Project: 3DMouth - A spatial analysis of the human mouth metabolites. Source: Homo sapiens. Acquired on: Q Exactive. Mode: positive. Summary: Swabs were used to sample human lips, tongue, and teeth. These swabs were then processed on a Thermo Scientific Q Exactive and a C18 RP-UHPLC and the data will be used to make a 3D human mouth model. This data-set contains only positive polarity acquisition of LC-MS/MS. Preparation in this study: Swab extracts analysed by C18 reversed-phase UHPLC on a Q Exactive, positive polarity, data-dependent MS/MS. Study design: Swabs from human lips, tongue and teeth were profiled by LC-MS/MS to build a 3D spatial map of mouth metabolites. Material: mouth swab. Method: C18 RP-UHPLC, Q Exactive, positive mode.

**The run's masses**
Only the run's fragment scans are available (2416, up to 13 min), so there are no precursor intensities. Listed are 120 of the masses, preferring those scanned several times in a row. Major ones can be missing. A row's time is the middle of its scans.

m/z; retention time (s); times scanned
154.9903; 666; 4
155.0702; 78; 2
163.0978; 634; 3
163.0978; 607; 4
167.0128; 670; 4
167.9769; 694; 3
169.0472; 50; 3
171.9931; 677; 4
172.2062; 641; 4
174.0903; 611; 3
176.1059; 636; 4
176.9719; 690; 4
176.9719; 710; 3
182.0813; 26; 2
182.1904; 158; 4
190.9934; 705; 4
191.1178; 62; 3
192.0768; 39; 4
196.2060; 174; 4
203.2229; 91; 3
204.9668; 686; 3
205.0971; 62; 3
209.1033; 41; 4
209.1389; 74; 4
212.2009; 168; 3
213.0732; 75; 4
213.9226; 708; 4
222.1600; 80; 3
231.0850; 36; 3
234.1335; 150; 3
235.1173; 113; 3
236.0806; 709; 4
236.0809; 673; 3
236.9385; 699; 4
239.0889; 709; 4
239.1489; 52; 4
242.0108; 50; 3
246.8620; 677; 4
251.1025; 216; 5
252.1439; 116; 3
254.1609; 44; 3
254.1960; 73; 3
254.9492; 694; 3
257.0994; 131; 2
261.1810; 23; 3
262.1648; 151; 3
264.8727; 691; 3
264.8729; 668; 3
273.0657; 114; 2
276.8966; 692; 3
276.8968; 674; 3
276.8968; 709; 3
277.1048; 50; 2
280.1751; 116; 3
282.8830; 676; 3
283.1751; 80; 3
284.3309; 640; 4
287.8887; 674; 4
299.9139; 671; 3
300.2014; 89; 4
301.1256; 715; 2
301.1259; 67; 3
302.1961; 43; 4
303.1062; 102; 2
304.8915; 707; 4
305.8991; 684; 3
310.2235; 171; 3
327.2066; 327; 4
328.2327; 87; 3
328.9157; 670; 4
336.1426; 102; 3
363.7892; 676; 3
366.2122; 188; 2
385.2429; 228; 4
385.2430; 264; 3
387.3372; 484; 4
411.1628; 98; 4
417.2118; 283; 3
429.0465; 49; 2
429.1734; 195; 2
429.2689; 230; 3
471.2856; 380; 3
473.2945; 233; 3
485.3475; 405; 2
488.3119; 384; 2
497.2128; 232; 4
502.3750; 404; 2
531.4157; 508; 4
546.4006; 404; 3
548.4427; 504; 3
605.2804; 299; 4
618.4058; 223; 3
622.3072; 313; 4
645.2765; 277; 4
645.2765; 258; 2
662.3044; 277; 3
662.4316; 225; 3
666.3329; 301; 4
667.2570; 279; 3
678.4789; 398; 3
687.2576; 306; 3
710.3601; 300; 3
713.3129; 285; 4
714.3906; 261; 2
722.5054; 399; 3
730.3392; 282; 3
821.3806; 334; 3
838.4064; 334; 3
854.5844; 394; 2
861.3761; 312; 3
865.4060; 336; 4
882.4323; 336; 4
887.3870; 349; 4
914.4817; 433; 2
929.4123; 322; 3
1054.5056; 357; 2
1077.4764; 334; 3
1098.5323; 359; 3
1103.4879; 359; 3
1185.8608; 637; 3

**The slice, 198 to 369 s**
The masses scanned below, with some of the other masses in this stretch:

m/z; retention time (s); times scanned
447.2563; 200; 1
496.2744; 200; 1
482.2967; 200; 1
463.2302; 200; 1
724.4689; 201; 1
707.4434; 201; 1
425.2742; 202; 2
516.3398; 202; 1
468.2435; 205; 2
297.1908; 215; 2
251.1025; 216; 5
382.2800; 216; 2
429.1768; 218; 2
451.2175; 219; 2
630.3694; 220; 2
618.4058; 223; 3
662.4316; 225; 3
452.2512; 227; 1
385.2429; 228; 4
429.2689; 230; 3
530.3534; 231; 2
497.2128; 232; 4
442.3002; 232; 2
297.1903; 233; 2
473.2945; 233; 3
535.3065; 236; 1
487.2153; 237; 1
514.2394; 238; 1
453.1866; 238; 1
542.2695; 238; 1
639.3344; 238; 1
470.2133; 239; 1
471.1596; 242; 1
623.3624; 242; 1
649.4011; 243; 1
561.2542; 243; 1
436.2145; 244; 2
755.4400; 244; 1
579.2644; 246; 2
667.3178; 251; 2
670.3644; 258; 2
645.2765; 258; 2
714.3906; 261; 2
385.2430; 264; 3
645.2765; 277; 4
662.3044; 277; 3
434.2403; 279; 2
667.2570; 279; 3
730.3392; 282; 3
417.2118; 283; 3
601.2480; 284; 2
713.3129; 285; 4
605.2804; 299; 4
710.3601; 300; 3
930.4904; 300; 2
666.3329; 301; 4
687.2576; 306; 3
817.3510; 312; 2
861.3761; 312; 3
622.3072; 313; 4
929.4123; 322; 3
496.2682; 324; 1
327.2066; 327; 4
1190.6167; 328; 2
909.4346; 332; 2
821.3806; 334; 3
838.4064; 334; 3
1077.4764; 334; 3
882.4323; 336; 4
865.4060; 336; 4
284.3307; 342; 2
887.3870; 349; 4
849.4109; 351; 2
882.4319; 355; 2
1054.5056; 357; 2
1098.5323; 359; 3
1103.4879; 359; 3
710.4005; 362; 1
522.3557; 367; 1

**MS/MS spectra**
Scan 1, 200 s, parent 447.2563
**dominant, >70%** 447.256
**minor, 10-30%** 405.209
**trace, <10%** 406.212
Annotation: Likely formula C20H40O9 ([M+Na]+, ion C20H40NaO9+). Another ion of the same compound would help confirm this. Estimated probability 0.87.
Assigned peaks:
- m/z 405.209 C17H34NaO9+ loss of C3H6
- m/z 447.256 C20H40NaO9+ (precursor)

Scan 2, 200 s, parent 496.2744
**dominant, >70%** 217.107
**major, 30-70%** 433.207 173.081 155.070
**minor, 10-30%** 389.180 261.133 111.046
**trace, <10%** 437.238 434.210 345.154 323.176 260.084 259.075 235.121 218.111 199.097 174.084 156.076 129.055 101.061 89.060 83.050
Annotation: Likely formula C22H38O11 ([M+NH4]+, ion C22H42NO11+). Estimated probability 0.84.
Assigned peaks:
- m/z 89.060 C4H9O2+
- m/z 111.046 C6H7O2+
- m/z 129.055 C6H9O3+
- m/z 199.097 C10H15O4+
- m/z 217.107 C10H17O5+
- m/z 259.075 C18H11O2+
- m/z 261.133 C12H21O6+
- m/z 433.207 C20H33O10+
- m/z 437.238 C20H37O10+ loss of C2H5NO

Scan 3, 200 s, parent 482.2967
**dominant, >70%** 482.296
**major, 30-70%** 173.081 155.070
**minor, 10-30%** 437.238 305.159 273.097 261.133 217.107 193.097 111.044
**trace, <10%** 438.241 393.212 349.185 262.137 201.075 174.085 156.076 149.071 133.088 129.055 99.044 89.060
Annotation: Best ion formula, uncertain: C22H44NO10+. Estimated probability 0.60.
Assigned peaks:
- m/z 89.060 C4H9O2+
- m/z 99.044 C5H7O2+
- m/z 111.044 C6H7O2+
- m/z 129.055 C6H9O3+
- m/z 201.075 C9H13O5+
- m/z 217.107 C10H17O5+
- m/z 261.133 C12H21O6+
- m/z 305.159 C14H25O7+
- m/z 349.185 C16H29O8+
- m/z 393.212 C18H33O9+ loss of C4H11NO
- m/z 437.238 C20H37O10+ loss of C2H7N
- m/z 482.296 C22H44NO10+ (precursor)

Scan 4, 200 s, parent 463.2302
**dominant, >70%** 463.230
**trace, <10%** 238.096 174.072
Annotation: Comes out with scan 1, and the two masses fit one molecule, C20H40O9, as [M+Na]+ there and [M+K]+ here. The ion is then C20H40KO9+.

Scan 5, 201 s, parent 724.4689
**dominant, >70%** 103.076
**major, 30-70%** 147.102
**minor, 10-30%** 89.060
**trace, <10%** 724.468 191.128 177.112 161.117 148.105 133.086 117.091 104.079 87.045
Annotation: Tentatively COCCOCCOCCOCCOCCOCCOCCOCCOCCOCCOCCOCCOCCOCCOCCOC (C32H66O16, [M+NH4]+). Estimated probability 0.67.
Assigned peaks:
- m/z 89.060 C4H9O2+
- m/z 103.076 C5H11O2+
- m/z 117.091 C6H13O2+
- m/z 147.102 C7H15O3+
- m/z 724.468 C32H70NO16+ (precursor)
Ranked candidates for C32H66O16 [M+NH4]+:
- COCCOCCOCCOCCOCCOCCOCCOCCOCCOCCOCCOCCOCCOCCOCCOC 0.67
- something else 0.33

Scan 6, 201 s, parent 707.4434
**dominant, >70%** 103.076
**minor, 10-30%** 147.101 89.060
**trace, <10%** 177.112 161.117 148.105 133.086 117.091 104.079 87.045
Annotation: Appears at about the same time as scan 5, and together they fit one molecule, C32H66O16, as [M+NH4]+ there and [M+H]+ here. So this ion is probably C32H67O16+.
Assigned peaks:
- m/z 87.045 C4H7O2+
- m/z 89.060 C4H9O2+
- m/z 103.076 C5H11O2+
- m/z 117.091 C6H13O2+
- m/z 147.101 C7H15O3+
Ranked candidates for C32H66O16 [M+H]+:
- COCCOCCOCCOCCOCCOCCOCCOCCOCCOCCOCCOCCOCCOCCOCCOC 0.46
- something else 0.54

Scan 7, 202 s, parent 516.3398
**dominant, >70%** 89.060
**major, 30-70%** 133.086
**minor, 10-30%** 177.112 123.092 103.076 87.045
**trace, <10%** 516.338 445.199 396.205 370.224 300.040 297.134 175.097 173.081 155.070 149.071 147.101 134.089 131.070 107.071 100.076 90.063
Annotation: Best ion formula, uncertain: C23H50NO11+. Estimated probability 0.67.
Assigned peaks:
- m/z 87.045 C4H7O2+
- m/z 89.060 C4H9O2+
- m/z 103.076 C5H11O2+
- m/z 131.070 C6H11O3+
- m/z 147.101 C7H15O3+
- m/z 175.097 C8H15O4+
- m/z 177.112 C8H17O4+
- m/z 516.338 C23H50NO11+ (precursor)
Ranked candidates for C23H46O11 [M+NH4]+:
- C=CCOCCOCCOCCOCCOCCOCCOCCOCCOCCOCCO 0.15
- C=C(C)OCCOCCOCCOCCOCCOCCOCCOCCOCCOCCO (in silico) 0.07
- something else 0.78

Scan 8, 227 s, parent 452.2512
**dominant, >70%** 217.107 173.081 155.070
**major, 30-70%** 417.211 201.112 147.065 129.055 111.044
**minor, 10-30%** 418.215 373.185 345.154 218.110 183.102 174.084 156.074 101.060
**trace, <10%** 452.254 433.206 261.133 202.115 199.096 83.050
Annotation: Likely formula C20H34O10 ([M+NH4]+, ion C20H38NO10+). Estimated probability 0.97.
Assigned peaks:
- m/z 83.050 C5H7O+
- m/z 101.060 C5H9O2+
- m/z 111.044 C6H7O2+
- m/z 129.055 C6H9O3+
- m/z 147.065 C6H11O4+
- m/z 183.102 C10H15O3+
- m/z 199.096 C10H15O4+
- m/z 201.112 C10H17O4+
- m/z 217.107 C10H17O5+
- m/z 261.133 C12H21O6+
- m/z 373.185 C18H29O8+
- m/z 417.211 C20H33O9+ loss of H2O + NH3
- m/z 452.254 C20H38NO10+ (precursor)

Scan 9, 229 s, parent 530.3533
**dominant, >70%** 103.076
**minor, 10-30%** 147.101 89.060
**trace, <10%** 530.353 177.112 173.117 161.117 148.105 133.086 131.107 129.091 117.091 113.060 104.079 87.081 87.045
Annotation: Tentatively C=CCOCCOCCOCCOCCOCCOCCOCCOCCOCCOCCOC (C24H48O11, [M+NH4]+). Estimated probability 0.55. Class: Organooxygen compounds.
Assigned peaks:
- m/z 87.045 C4H7O2+
- m/z 89.060 C4H9O2+
- m/z 103.076 C5H11O2+
- m/z 117.091 C6H13O2+
- m/z 147.101 C7H15O3+
- m/z 530.353 C24H52NO11+ (precursor)
Ranked candidates for C24H48O11 [M+NH4]+:
- C=CCOCCOCCOCCOCCOCCOCCOCCOCCOCCOCCOC 0.55
- C=COCCCOCCOCCOCCOCCOCCOCCOCCOCCOCCOC 0.03
- something else 0.42

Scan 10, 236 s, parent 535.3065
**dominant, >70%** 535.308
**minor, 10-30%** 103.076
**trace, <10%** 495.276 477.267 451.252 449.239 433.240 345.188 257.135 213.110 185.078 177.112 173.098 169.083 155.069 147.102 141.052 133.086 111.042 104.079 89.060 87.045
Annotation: Appears at about the same time as scan 9, and together they fit one molecule, C24H48O11, as [M+NH4]+ there and [M+Na]+ here. The ion is then C24H48NaO11+.
Assigned peaks:
- m/z 87.045 C4H7O2+
- m/z 89.060 C4H9O2+
- m/z 103.076 C5H11O2+
- m/z 111.042 C4H8NaO2+
- m/z 141.052 C5H10NaO3+
- m/z 147.102 C7H15O3+
- m/z 169.083 C7H14NaO3+
- m/z 173.098 C12H13O+
- m/z 177.112 C8H17O4+
- m/z 185.078 C7H14NaO4+
- m/z 213.110 C9H18NaO4+
- m/z 345.188 C15H30NaO7+
- m/z 535.308 C24H48NaO11+ (precursor)

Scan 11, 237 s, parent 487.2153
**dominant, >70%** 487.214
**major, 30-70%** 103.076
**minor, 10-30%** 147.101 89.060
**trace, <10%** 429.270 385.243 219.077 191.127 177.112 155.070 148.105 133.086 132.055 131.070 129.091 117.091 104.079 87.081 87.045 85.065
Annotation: Likely formula C21H36O11 ([M+Na]+, ion C21H36NaO11+). Another ion of the same compound would help confirm this. Estimated probability 0.89.
Assigned peaks:
- m/z 87.045 C4H7O2+
- m/z 89.060 C4H9O2+
- m/z 103.076 C5H11O2+
- m/z 117.091 C6H13O2+
- m/z 147.101 C7H15O3+
- m/z 177.112 C8H17O4+
- m/z 487.214 C21H36NaO11+ (precursor)

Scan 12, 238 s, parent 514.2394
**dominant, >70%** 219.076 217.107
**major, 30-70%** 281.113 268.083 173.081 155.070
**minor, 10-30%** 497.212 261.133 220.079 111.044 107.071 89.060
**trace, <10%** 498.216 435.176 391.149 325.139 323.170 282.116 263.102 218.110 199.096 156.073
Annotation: Best ion formula, uncertain: C23H36N3O10+. Estimated probability 0.53.
Assigned peaks:
- m/z 89.060 C4H9O2+
- m/z 107.071 C4H11O3+
- m/z 111.044 C6H7O2+
- m/z 199.096 C10H15O4+
- m/z 217.107 C10H17O5+
- m/z 219.076 C11H11N2O3+
- m/z 261.133 C12H21O6+
- m/z 263.102 C13H15N2O4+
- m/z 268.083 C12H14NO6+
- m/z 281.113 C13H17N2O5+
- m/z 323.170 C14H27O8+
- m/z 325.139 C15H21N2O6+
- m/z 435.176 C21H27N2O8+
- m/z 497.212 C23H33N2O10+ loss of NH3

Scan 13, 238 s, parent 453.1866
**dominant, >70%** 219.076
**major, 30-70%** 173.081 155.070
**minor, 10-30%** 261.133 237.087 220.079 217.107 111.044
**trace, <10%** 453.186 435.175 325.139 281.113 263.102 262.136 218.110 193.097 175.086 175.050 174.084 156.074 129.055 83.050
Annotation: Formula candidates: C25H29N2O4S+, score 0.13.

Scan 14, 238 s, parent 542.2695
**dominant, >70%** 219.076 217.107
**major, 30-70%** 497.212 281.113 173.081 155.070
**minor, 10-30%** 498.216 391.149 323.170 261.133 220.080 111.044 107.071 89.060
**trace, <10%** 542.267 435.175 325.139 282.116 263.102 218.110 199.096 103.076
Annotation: Precursor loses C2H7N to 497.212. Small ions: 89.060 C4H9O2+.

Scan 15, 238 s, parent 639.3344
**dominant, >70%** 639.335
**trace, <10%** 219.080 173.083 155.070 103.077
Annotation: Likely formula C28H56O13 ([M+K]+, ion C28H56KO13+). Another ion of the same compound would help confirm this. Estimated probability 0.88.
Assigned peaks:
- m/z 103.077 C5H11O2+
- m/z 639.335 C28H56KO13+ (precursor)

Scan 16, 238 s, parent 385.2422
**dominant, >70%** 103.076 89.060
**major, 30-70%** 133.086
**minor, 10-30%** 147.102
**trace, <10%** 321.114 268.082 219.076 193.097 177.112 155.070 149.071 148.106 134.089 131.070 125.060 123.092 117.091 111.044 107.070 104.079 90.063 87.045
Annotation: Tentatively COCCOCCOCCOCCOCCOCCOCCOCCO (C17H36O9, [M+H]+). Estimated probability 0.53.
Assigned peaks:
- m/z 87.045 C4H7O2+
- m/z 89.060 C4H9O2+
- m/z 103.076 C5H11O2+
- m/z 147.102 C7H15O3+
- m/z 177.112 C8H17O4+
Ranked candidates for C17H36O9 [M+H]+:
- COCCOCCOCCOCCOCCOCCOCCOCCO 0.53
- something else 0.47

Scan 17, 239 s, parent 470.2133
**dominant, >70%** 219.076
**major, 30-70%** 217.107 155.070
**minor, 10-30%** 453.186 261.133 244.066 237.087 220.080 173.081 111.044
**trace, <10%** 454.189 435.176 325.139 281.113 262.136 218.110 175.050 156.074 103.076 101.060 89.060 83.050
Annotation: Precursor loses NH3 to 453.186. Formula candidates: C21H32N3O9+, score 0.60; C25H32N3O4S+, score 0.20. If C21H32N3O9+: fragment formulas: 453.186 C21H29N2O9+, 435.176 C21H27N2O8+, 281.113 C13H17N2O5+, 261.133 C12H21O6+, 244.066 C6H14NO9+, 237.087 C11H13N2O4+, 219.076 C11H11N2O3+, 217.107 C10H17O5+, 175.050 C9H7N2O2+, 111.044 C6H7O2+, 103.076 C5H11O2+, 89.060 C4H9O2+, 83.050 C5H7O+.

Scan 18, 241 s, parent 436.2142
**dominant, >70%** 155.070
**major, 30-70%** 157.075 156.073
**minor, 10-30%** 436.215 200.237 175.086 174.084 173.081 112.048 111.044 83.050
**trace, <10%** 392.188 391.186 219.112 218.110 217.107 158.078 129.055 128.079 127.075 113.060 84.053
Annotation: Likely magnesium adduct ion: MgC16H34N3O9+. Estimated probability 0.76.

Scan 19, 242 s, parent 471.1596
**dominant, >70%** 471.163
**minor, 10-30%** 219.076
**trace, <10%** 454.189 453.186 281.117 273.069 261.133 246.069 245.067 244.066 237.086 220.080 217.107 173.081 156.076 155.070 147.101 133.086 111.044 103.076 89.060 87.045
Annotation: Small ions: 89.060 C4H9O2+, 87.045 C4H7O2+.

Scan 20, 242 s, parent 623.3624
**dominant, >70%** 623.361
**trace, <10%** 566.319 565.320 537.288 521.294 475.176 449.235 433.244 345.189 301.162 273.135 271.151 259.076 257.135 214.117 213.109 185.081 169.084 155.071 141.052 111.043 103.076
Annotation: Elutes with scan 15, and together they fit one molecule, C28H56O13, as [M+K]+ there and [M+Na]+ here. The ion is then C28H56NaO13+.
Assigned peaks:
- m/z 103.076 C5H11O2+
- m/z 141.052 C5H10NaO3+
- m/z 169.084 C7H14NaO3+
- m/z 185.081 C9H13O4+
- m/z 213.109 C9H18NaO4+
- m/z 273.135 C13H21O6+
- m/z 345.189 C15H30NaO7+
- m/z 433.244 C19H38NaO9+
- m/z 449.235 C19H38NaO10+
- m/z 623.361 C28H56NaO13+ (precursor)
Ranked candidates for C28H56O13 [M+Na]+:
- C=CCOCCOCCOCCOCCOCCOCCOCCOCCOCCOCCOCCOCCOC 0.18
- something else 0.82

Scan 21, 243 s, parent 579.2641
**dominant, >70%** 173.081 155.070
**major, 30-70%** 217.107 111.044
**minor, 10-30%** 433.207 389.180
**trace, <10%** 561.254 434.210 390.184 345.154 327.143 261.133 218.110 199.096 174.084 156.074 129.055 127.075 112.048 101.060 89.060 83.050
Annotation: Likely formula C26H42O14 ([M+H]+, ion C26H43O14+). Estimated probability 0.72.
Assigned peaks:
- m/z 83.050 C5H7O+
- m/z 101.060 C5H9O2+
- m/z 111.044 C6H7O2+
- m/z 129.055 C6H9O3+
- m/z 199.096 C10H15O4+
- m/z 217.107 C10H17O5+
- m/z 261.133 C12H21O6+
- m/z 345.154 C16H25O8+
- m/z 389.180 C18H29O9+
- m/z 433.207 C20H33O10+
Ranked candidates for C26H42O14 [M+H]+:
- O=C(O)CCCCC(=O)OCCOCCOC(=O)CCCCC(=O)OCCOCCOC(=O)CCCCC(=O)O (in silico) 0.18
- something else 0.82

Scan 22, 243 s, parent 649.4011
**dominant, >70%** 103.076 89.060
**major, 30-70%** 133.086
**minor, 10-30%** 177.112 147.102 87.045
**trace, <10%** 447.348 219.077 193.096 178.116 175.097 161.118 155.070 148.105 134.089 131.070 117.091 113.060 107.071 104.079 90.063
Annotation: Tentatively COCCOCCOCCOCCOCCOCCOCCOCCOCCOCCOCCOCCOCCOCCO (C29H60O15, [M+H]+). Estimated probability 0.56.
Assigned peaks:
- m/z 87.045 C4H7O2+
- m/z 89.060 C4H9O2+
- m/z 103.076 C5H11O2+
- m/z 117.091 C6H13O2+
- m/z 131.070 C6H11O3+
- m/z 147.102 C7H15O3+
- m/z 177.112 C8H17O4+
Ranked candidates for C29H60O15 [M+H]+:
- COCCOCCOCCOCCOCCOCCOCCOCCOCCOCCOCCOCCOCCOCCO 0.56
- something else 0.44

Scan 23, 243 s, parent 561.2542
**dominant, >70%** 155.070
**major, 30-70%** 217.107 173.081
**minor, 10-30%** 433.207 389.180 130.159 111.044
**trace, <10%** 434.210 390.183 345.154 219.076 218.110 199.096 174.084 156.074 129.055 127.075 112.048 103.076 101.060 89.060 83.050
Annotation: Comes out with scan 21, and the two masses fit one molecule, C26H42O14, as [M+H]+ there and [M+H-H2O]+ here. From this scan alone: Likely formula C24H42O13 ([M+Na]+, ion C24H42NaO13+). Another ion of the same compound would help confirm this. Estimated probability 0.82.
Assigned peaks:
- m/z 83.050 C5H7O+
- m/z 89.060 C4H9O2+
- m/z 101.060 C5H9O2+
- m/z 111.044 C6H7O2+
- m/z 129.055 C6H9O3+

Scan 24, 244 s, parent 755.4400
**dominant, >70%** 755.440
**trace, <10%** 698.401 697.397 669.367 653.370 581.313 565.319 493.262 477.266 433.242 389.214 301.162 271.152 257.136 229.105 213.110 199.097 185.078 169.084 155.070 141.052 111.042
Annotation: Likely formula C34H68O16 ([M+Na]+, ion C34H68NaO16+). Estimated probability 0.71.
Assigned peaks:
- m/z 111.042 C4H8NaO2+
- m/z 141.052 C5H10NaO3+
- m/z 169.084 C7H14NaO3+
- m/z 185.078 C7H14NaO4+
- m/z 199.097 C10H15O4+
- m/z 213.110 C9H18NaO4+
- m/z 229.105 C9H18NaO5+
- m/z 433.242 C19H38NaO9+
- m/z 477.266 C21H42NaO10+
- m/z 493.262 C21H42NaO11+
- m/z 565.319 C25H50NaO12+
- m/z 581.313 C25H50NaO13+
- m/z 755.440 C34H68NaO16+ (precursor)
Ranked candidates for C34H68O16 [M+Na]+:
- C=CCOCCOCCOCCOCCOCCOCCOCCOCCOCCOCCOCCOCCOCCOCCOCCOC 0.41
- C=COCCCOCCOCCOCCOCCOCCOCCOCCOCCOCCOCCOCCOCCOCCOCCOC 0.03
- something else 0.56

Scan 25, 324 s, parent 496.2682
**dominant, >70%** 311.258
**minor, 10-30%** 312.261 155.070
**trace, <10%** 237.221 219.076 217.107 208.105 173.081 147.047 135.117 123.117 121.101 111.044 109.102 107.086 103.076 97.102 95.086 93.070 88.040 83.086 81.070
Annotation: Composition C22H43NO9P+; not identified further. Estimated probability 1.00.
Assigned peaks:
- m/z 81.070 C6H9+
- m/z 83.086 C6H11+
- m/z 95.086 C7H11+
- m/z 97.102 C7H13+
- m/z 103.076 C5H11O2+
- m/z 107.086 C8H11+
- m/z 111.044 C6H7O2+
- m/z 121.101 C9H13+
- m/z 135.117 C10H15+
- m/z 217.107 C10H17O5+
- m/z 219.076 C9H16O4P+
- m/z 311.258 C19H35O3+

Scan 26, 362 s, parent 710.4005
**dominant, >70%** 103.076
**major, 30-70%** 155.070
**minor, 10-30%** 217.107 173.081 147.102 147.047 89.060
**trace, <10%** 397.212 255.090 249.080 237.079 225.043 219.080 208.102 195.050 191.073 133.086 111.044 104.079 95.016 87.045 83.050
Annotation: Formula only (level 4): C41H49F2N7O2, [M+H]+.
Assigned peaks:
- m/z 87.045 C4H7O2+
- m/z 103.076 C5H11O2+
- m/z 111.044 C6H7O2+
- m/z 147.047 C4H5F2N4+

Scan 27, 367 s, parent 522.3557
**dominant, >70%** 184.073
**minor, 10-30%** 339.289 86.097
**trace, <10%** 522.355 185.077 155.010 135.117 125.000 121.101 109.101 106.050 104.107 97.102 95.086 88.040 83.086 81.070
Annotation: Composition C26H53NO7P+; not identified further. Estimated probability 1.00.
Assigned peaks:
- m/z 86.097 C5H12N+
- m/z 125.000 C2H6O4P+
- m/z 184.073 C5H15NO4P+
- m/z 339.289 C21H39O3+
- m/z 522.355 C26H53NO7P+ (precursor)

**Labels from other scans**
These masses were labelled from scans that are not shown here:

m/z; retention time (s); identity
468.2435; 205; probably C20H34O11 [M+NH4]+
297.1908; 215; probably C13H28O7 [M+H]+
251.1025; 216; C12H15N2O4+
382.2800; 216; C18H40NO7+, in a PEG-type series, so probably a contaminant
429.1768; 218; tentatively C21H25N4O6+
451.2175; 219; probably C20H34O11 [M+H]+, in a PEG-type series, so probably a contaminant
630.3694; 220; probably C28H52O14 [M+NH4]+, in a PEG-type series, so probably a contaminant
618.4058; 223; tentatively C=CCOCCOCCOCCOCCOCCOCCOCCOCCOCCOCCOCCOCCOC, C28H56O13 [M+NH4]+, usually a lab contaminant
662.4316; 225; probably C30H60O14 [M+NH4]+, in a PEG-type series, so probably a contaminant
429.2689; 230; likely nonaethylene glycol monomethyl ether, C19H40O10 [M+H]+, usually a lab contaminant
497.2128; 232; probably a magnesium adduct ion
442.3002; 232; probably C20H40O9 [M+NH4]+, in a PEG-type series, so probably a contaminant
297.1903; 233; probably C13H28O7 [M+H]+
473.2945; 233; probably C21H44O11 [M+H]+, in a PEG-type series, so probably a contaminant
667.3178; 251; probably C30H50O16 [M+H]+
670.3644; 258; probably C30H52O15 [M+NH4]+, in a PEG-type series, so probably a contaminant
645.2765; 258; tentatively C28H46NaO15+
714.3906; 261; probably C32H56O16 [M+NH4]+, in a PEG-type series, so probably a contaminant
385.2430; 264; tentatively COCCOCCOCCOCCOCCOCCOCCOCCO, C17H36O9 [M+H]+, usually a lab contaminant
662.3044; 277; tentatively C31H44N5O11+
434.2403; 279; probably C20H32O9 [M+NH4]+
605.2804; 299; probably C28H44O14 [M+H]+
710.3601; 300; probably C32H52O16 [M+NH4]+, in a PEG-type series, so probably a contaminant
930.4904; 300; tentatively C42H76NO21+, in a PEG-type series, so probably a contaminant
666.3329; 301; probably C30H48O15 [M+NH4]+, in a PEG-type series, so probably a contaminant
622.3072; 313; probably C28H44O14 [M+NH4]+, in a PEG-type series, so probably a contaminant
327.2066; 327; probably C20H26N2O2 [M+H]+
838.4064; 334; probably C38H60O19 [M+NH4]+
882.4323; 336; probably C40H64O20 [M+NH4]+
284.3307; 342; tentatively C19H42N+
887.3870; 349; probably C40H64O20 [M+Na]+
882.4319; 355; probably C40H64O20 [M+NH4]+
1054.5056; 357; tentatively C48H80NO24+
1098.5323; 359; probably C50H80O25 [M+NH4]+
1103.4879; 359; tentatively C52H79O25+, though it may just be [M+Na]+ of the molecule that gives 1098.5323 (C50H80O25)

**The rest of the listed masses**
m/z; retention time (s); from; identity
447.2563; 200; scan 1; probably C20H40O9 [M+Na]+
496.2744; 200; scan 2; probably C22H38O11 [M+NH4]+
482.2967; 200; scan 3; tentatively C22H44NO10+, in a PEG-type series, so probably a contaminant
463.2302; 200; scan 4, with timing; probably [M+K]+ of the molecule that gives 447.2563 (C20H40O9)
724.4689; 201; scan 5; tentatively COCCOCCOCCOCCOCCOCCOCCOCCOCCOCCOCCOCCOCCOCCOCCOC, C32H66O16 [M+NH4]+, usually a lab contaminant
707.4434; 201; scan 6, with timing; probably [M+H]+ of the molecule that gives 724.4689 (C32H66O16), usually a lab contaminant
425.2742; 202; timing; probably [M+H]+ of the molecule that gives 447.2563 (C20H40O9)
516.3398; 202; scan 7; tentatively C23H50NO11+, in a PEG-type series, so probably a contaminant
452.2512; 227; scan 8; probably C20H34O10 [M+NH4]+
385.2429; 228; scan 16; tentatively COCCOCCOCCOCCOCCOCCOCCOCCO, C17H36O9 [M+H]+, usually a lab contaminant
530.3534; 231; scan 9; tentatively C=CCOCCOCCOCCOCCOCCOCCOCCOCCOCCOCCOC, C24H48O11 [M+NH4]+, usually a lab contaminant
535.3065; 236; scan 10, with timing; probably [M+Na]+ of the molecule that gives 530.3534 (tentatively C=CCOCCOCCOCCOCCOCCOCCOCCOCCOCCOCCOC), usually a lab contaminant
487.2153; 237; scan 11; probably C21H36O11 [M+Na]+
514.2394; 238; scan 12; tentatively C23H36N3O10+
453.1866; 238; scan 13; unassigned
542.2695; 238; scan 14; unassigned
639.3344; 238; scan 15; probably C28H56O13 [M+K]+, in a PEG-type series, so probably a contaminant
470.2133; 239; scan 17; unassigned
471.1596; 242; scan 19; unassigned
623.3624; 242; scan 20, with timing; probably [M+Na]+ of the molecule that gives 639.3344 (C28H56O13), in a PEG-type series, so probably a contaminant
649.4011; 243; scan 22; tentatively COCCOCCOCCOCCOCCOCCOCCOCCOCCOCCOCCOCCOCCOCCO, C29H60O15 [M+H]+, usually a lab contaminant
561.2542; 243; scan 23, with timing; probably C24H42O13 [M+Na]+, though it may just be [M+H-H2O]+ of the molecule that gives 579.2644 (C26H42O14)
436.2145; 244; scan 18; probably a magnesium adduct ion
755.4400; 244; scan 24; probably C34H68O16 [M+Na]+
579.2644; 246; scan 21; probably C26H42O14 [M+H]+
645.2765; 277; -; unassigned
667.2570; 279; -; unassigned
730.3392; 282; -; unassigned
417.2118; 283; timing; probably [M+H]+ of the molecule that gives 434.2403 (C20H32O9)
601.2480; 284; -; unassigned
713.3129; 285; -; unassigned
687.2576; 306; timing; probably [M+K]+ of the molecule that gives 666.3329 (C30H48O15), in a PEG-type series, so probably a contaminant
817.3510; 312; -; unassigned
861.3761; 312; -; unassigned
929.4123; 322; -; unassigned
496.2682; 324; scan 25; C22H43NO9P+
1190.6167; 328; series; likely an ethoxylated polymer, in a series 44.026 Da apart in neutral mass
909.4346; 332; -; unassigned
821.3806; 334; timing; probably [M+H]+ of the molecule that gives 838.4064 (C38H60O19)
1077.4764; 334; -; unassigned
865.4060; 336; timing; probably [M+H]+ of the molecule that gives 882.4323 (C40H64O20)
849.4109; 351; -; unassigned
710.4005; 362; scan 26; probably C41H49F2N7O2 [M+H]+
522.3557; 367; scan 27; C26H53NO7P+

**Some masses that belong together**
- At 200 s, 3 masses probably come from one molecule, C20H40O9: 447.2563 [M+Na]+, 425.2742 [M+H]+ and 463.2302 [M+K]+.
- At 201 s, 2 masses probably come from one molecule, tentatively COCCOCCOCCOCCOCCOCCOCCOCCOCCOCCOCCOCCOCCOCCOCCOC (C32H66O16), usually a lab contaminant: 724.4689 [M+NH4]+ and 707.4434 [M+H]+.
- At 231 s, 2 masses probably come from one molecule, tentatively C=CCOCCOCCOCCOCCOCCOCCOCCOCCOCCOCCOC (C24H48O11), usually a lab contaminant: 530.3534 [M+NH4]+ and 535.3065 [M+Na]+.
- At 238 s, 2 masses probably come from one molecule, C28H56O13, in a PEG-type series, so probably a contaminant: 639.3344 [M+K]+ and 623.3624 [M+Na]+.
- At 279 s, 2 masses probably come from one molecule, C20H32O9: 434.2403 [M+NH4]+ and 417.2118 [M+H]+.
- At 301 s, 2 masses probably come from one molecule, C30H48O15, in a PEG-type series, so probably a contaminant: 666.3329 [M+NH4]+ and 687.2576 [M+K]+.
- At 334 s, 2 masses probably come from one molecule, C38H60O19: 838.4064 [M+NH4]+ and 821.3806 [M+H]+.
- At 336 s, 2 masses probably come from one molecule, C40H64O20: 882.4323 [M+NH4]+ and 865.4060 [M+H]+.